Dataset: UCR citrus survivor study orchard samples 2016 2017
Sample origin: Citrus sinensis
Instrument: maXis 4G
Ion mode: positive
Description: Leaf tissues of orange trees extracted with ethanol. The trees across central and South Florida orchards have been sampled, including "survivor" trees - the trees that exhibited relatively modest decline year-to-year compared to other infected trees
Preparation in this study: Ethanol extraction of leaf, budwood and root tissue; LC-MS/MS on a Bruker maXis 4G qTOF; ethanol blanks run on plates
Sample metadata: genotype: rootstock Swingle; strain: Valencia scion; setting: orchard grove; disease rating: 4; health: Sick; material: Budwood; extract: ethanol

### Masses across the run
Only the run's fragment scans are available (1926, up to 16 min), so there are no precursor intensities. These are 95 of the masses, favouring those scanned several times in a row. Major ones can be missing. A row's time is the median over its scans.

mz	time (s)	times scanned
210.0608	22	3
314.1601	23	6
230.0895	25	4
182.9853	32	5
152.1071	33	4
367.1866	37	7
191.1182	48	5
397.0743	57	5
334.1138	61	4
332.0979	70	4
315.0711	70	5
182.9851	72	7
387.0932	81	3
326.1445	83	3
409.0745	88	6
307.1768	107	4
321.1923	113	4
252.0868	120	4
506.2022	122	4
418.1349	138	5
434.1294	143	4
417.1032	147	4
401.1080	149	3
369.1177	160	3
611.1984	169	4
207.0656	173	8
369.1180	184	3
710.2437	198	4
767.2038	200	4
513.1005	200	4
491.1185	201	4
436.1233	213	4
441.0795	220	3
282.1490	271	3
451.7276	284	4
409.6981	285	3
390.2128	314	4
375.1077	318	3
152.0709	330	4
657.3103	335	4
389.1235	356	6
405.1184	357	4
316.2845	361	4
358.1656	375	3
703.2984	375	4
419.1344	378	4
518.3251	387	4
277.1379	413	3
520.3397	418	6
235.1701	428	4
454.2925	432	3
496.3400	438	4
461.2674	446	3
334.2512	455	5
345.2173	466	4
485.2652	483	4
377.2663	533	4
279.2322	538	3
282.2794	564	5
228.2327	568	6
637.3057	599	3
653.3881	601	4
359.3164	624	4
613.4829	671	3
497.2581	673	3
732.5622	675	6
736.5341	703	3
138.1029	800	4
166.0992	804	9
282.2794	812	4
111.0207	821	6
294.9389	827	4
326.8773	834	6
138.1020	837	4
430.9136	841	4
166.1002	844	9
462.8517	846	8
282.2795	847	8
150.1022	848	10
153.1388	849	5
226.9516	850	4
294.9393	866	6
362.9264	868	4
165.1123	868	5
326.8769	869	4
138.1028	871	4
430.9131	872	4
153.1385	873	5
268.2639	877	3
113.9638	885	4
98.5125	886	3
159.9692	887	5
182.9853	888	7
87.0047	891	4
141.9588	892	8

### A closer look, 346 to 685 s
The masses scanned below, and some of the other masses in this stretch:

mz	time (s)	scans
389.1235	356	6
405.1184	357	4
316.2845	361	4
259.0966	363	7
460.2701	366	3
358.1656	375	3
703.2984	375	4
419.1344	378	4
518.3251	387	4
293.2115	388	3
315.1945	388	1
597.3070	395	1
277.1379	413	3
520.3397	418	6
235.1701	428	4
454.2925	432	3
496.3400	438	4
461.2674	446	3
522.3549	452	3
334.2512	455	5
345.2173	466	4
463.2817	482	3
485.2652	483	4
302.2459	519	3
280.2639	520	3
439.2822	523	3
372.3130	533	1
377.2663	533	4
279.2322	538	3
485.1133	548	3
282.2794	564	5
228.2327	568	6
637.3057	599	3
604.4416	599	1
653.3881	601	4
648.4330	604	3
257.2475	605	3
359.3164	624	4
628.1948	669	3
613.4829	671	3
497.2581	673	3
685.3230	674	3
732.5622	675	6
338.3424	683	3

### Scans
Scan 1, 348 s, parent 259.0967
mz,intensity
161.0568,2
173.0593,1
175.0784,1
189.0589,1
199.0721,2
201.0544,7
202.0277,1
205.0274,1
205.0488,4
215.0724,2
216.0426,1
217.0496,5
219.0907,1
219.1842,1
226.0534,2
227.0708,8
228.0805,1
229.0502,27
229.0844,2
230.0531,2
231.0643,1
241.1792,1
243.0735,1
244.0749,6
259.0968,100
Assigned product ions: 229.0502 C13H9O4+, 227.0708 C14H11O3+, 217.0496 C12H9O4+, 201.0544 C12H9O3+. Ion formula C15H15O4+; adduct and structure open.

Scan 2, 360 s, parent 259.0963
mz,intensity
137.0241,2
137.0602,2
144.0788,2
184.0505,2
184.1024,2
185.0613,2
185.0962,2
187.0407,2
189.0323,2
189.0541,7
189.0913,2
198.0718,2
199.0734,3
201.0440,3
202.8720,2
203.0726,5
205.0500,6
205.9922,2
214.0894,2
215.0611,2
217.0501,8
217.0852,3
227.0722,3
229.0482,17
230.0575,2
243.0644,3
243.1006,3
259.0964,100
Peaks explained: 229.0482 C13H9O4+, 217.0501 C12H9O4+, 205.0500 C11H9O4+, 189.0541 C11H9O3+. Ion formula C15H15O4+; adduct and structure open.

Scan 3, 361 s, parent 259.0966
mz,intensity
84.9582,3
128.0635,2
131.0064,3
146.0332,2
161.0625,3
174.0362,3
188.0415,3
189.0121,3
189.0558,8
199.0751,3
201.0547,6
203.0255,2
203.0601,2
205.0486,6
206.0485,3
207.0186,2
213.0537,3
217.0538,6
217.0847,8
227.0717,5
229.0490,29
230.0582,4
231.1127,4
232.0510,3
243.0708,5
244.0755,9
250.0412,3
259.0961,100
Peaks explained: 229.0490 C13H9O4+, 217.0847 C13H13O3+, 205.0486 C11H9O4+, 189.0558 C11H9O3+. Ion formula C15H15O4+; adduct and structure open.
Structure candidates for C15H14O4 [M+H]+, most likely first: Alloxanthoxyletin, COc1cc2oc(=O)ccc2c2c1C=CC(C)(C)O2 5%; Xanthoxyletin, COc1c2c(cc3oc(=O)ccc13)OC(C)(C)C=C2 4%; 5-Methoxyseselin, COc1cc2c(c3oc(=O)ccc13)C=CC(C)(C)O2 4%; none of these 87%

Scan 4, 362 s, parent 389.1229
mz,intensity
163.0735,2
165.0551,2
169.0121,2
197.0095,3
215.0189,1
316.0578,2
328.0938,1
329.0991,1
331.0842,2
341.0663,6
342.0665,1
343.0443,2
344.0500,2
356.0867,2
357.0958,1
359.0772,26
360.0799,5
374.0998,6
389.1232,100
Assigned ions: 359.0772 C18H15O8+, 341.0663 C18H13O7+, 197.0095 C8H5O6+. Formula C20H20O8, ion [M+H]+. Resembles 5-Demethylnobiletin (COc1ccc(-c2cc(=O)c3c(O)c(OC)c(OC)c(OC)c3o2)cc1OC) but not peak for peak; possibly an isomer.

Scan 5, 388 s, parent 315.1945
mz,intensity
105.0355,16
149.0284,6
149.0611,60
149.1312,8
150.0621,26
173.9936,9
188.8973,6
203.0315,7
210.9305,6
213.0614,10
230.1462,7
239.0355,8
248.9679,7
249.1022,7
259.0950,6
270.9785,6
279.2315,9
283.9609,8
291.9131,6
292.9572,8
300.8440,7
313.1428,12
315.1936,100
Best ion formula, uncertain: C20H27O3+. This scan alone may not settle the call.

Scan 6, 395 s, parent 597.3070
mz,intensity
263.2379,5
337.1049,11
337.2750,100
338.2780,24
Tentatively the lipid LPI 18:2 (C27H49O12P, [M+H]+). This scan alone may not settle the call.

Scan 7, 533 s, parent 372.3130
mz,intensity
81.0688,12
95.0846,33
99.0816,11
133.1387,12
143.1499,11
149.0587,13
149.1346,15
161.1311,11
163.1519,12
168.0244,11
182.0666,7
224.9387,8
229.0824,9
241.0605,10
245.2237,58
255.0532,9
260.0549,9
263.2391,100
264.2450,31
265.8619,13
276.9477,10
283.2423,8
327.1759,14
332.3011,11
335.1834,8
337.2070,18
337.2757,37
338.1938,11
Fragments: 337.2757 C21H37O3+, 263.2391 C18H31O+, 149.0587 C9H9O2+, 95.0846 C7H11+. Tentatively the lipid MG 18:2 (C21H38O4, [M+NH4]+).

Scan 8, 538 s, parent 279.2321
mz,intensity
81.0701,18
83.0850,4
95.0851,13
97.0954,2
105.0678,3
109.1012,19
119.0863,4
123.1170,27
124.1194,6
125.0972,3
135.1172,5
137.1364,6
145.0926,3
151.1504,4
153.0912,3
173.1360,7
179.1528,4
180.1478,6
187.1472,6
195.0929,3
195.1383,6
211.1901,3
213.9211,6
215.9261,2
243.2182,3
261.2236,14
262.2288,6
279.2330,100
Fragment formulas: 123.1170 C9H15+, 109.1012 C8H13+, 81.0701 C6H9+. Ion formula C18H31O2+; adduct and structure open.

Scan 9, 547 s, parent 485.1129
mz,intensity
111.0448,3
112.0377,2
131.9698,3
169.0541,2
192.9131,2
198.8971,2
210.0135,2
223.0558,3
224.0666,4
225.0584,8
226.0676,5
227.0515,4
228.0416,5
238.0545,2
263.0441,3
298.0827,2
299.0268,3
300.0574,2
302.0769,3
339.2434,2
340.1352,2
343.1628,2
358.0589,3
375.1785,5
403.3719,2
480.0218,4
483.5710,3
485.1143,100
Ion formula C23H21F3N2NaO3S+; adduct and structure open. This ion alone may not settle the call.

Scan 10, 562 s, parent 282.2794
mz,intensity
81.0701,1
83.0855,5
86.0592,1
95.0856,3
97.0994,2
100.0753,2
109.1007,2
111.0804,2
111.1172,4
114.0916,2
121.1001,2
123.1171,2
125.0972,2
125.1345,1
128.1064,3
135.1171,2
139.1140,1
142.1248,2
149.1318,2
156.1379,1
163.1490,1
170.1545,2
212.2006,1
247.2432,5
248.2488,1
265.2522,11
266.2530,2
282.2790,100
Peaks explained: 265.2522 C18H33O+, 247.2432 C18H31+, 83.0855 C6H11+. Ion formula C18H36NO+; adduct and structure open. Likely class: Fatty Acyls.

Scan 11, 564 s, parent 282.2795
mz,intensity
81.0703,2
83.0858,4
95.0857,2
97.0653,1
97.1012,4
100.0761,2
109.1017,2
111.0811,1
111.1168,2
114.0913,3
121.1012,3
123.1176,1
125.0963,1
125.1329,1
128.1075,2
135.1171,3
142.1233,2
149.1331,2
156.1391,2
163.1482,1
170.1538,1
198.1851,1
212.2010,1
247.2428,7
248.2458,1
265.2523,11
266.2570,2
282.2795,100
Assigned product ions: 265.2523 C18H33O+, 247.2428 C18H31+, 97.1012 C7H13+, 83.0858 C6H11+. Ion formula C18H36NO+; adduct and structure open.

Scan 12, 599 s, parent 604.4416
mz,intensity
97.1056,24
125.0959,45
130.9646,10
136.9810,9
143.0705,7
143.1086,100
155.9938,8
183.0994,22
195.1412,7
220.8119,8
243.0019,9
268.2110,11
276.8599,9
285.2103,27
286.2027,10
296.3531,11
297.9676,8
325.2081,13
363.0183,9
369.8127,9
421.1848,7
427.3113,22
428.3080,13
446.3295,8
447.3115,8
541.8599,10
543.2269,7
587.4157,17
Assigned product ions: 587.4157 C32H59O9+, 286.2027 C15H28NO4+, 125.0959 C8H13O+. Best ion formula, uncertain: C32H62NO9+. Much of the strong signal is not assigned to this ion.

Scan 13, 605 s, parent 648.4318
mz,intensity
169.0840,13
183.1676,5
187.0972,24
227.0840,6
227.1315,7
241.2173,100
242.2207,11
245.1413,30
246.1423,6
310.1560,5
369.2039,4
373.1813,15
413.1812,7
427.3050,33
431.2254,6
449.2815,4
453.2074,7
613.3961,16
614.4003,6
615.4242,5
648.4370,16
Ion formula C33H62NO11+; adduct and structure open. This ion alone may not settle the call.

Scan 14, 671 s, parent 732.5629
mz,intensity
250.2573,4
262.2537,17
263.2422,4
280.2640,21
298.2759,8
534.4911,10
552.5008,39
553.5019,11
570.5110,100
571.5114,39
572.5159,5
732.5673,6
Peaks explained: 570.5110 C34H68NO5+, 552.5008 C34H66NO4+, 280.2640 C18H34NO+. Likely formula C40H77NO10 ([M+H]+, ion C40H78NO10+).

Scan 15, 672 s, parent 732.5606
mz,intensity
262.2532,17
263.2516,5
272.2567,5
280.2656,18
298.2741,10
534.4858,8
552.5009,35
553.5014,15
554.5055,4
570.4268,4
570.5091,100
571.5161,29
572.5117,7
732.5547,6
Likely formula C40H77NO10 ([M+H]+, ion C40H78NO10+).

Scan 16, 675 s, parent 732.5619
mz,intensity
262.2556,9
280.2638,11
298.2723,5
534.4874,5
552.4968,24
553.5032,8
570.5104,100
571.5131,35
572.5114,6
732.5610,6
Likely formula C40H77NO10 ([M+H]+, ion C40H78NO10+). Likely class: Sphingolipids.

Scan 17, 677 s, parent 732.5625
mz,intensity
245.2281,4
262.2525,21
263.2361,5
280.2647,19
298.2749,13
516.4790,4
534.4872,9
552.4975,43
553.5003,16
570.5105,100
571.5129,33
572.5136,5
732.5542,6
Peaks explained: 570.5105 C34H68NO5+, 552.4975 C34H66NO4+. Likely formula C40H77NO10 ([M+H]+, ion C40H78NO10+). Likely class: Sphingolipids.

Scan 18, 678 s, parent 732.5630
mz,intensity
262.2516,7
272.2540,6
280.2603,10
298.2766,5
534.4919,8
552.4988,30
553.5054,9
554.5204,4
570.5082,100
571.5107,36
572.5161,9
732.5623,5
Assigned ions: 570.5082 C34H68NO5+, 552.4988 C34H66NO4+, 534.4919 C34H64NO3+. Likely formula C40H77NO10 ([M+H]+, ion C40H78NO10+).

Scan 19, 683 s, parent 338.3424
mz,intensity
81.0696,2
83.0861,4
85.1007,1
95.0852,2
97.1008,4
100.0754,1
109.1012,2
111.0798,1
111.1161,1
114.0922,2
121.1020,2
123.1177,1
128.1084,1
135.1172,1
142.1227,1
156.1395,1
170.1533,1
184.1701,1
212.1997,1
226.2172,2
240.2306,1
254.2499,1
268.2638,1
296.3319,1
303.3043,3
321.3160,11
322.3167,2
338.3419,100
Peaks explained: 321.3160 C22H41O+, 303.3043 C22H39+, 97.1008 C7H13+, 83.0861 C6H11+. FA 22:1 amide, C22H43NO, [M+H]+ (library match).

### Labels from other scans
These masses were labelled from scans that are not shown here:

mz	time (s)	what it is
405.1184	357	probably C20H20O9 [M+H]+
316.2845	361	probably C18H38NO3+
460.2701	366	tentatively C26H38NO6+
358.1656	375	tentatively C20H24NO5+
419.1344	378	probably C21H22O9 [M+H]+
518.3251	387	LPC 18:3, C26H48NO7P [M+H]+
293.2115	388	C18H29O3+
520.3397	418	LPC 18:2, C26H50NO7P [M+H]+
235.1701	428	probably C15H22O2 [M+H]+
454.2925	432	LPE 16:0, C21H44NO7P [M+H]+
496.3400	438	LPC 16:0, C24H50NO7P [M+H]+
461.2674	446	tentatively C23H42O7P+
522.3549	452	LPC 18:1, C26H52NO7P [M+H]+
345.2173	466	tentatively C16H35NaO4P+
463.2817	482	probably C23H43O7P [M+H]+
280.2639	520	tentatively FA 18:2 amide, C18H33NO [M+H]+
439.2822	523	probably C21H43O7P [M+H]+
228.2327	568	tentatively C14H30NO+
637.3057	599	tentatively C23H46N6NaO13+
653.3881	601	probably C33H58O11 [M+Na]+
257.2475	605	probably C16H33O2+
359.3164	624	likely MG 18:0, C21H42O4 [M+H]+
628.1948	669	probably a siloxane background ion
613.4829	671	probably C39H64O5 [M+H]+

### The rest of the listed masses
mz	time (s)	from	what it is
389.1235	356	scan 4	tentatively 5-Demethylnobiletin or an isomer, C20H20O8 [M+H]+
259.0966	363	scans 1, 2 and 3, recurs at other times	C15H15O4+ (perhaps background, or a peak's tail)
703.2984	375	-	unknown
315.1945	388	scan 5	tentatively C20H27O3+
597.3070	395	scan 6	tentatively LPI 18:2, C27H49O12P [M+H]+
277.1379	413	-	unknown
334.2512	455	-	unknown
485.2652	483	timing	probably [M+Na]+ of the molecule that gives 463.2817 (C23H43O7P)
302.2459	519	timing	probably [M+Na]+ of the molecule that gives 280.2639 (tentatively FA 18:2 amide)
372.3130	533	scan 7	tentatively MG 18:2, C21H38O4 [M+NH4]+
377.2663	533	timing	probably [M+Na]+ of the molecule that gives 372.3130 (tentatively MG 18:2)
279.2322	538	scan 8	C18H31O2+
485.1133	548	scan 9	probably C23H21F3N2NaO3S+
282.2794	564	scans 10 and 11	C18H36NO+
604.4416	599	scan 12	tentatively C32H62NO9+ (the spectrum may be mixed)
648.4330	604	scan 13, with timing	probably [M+NH4]+ of the molecule that gives 653.3881 (C33H58O11)
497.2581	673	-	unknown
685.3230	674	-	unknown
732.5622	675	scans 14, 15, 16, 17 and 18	probably C40H77NO10 [M+H]+
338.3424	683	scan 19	putatively FA 22:1 amide, C22H43NO [M+H]+, usually a lab contaminant

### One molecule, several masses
- At 482 s, 2 masses probably come from one molecule, C23H43O7P: 463.2817 [M+H]+ and 485.2652 [M+Na]+.
- At 520 s, 2 masses probably come from one molecule, tentatively FA 18:2 amide (C18H33NO): 280.2639 [M+H]+ and 302.2459 [M+Na]+.
- At 533 s, 2 masses probably come from one molecule, tentatively MG 18:2 (C21H38O4): 372.3130 [M+NH4]+ and 377.2663 [M+Na]+.
- At 601 s, 2 masses probably come from one molecule, C33H58O11: 653.3881 [M+Na]+ and 648.4330 [M+NH4]+.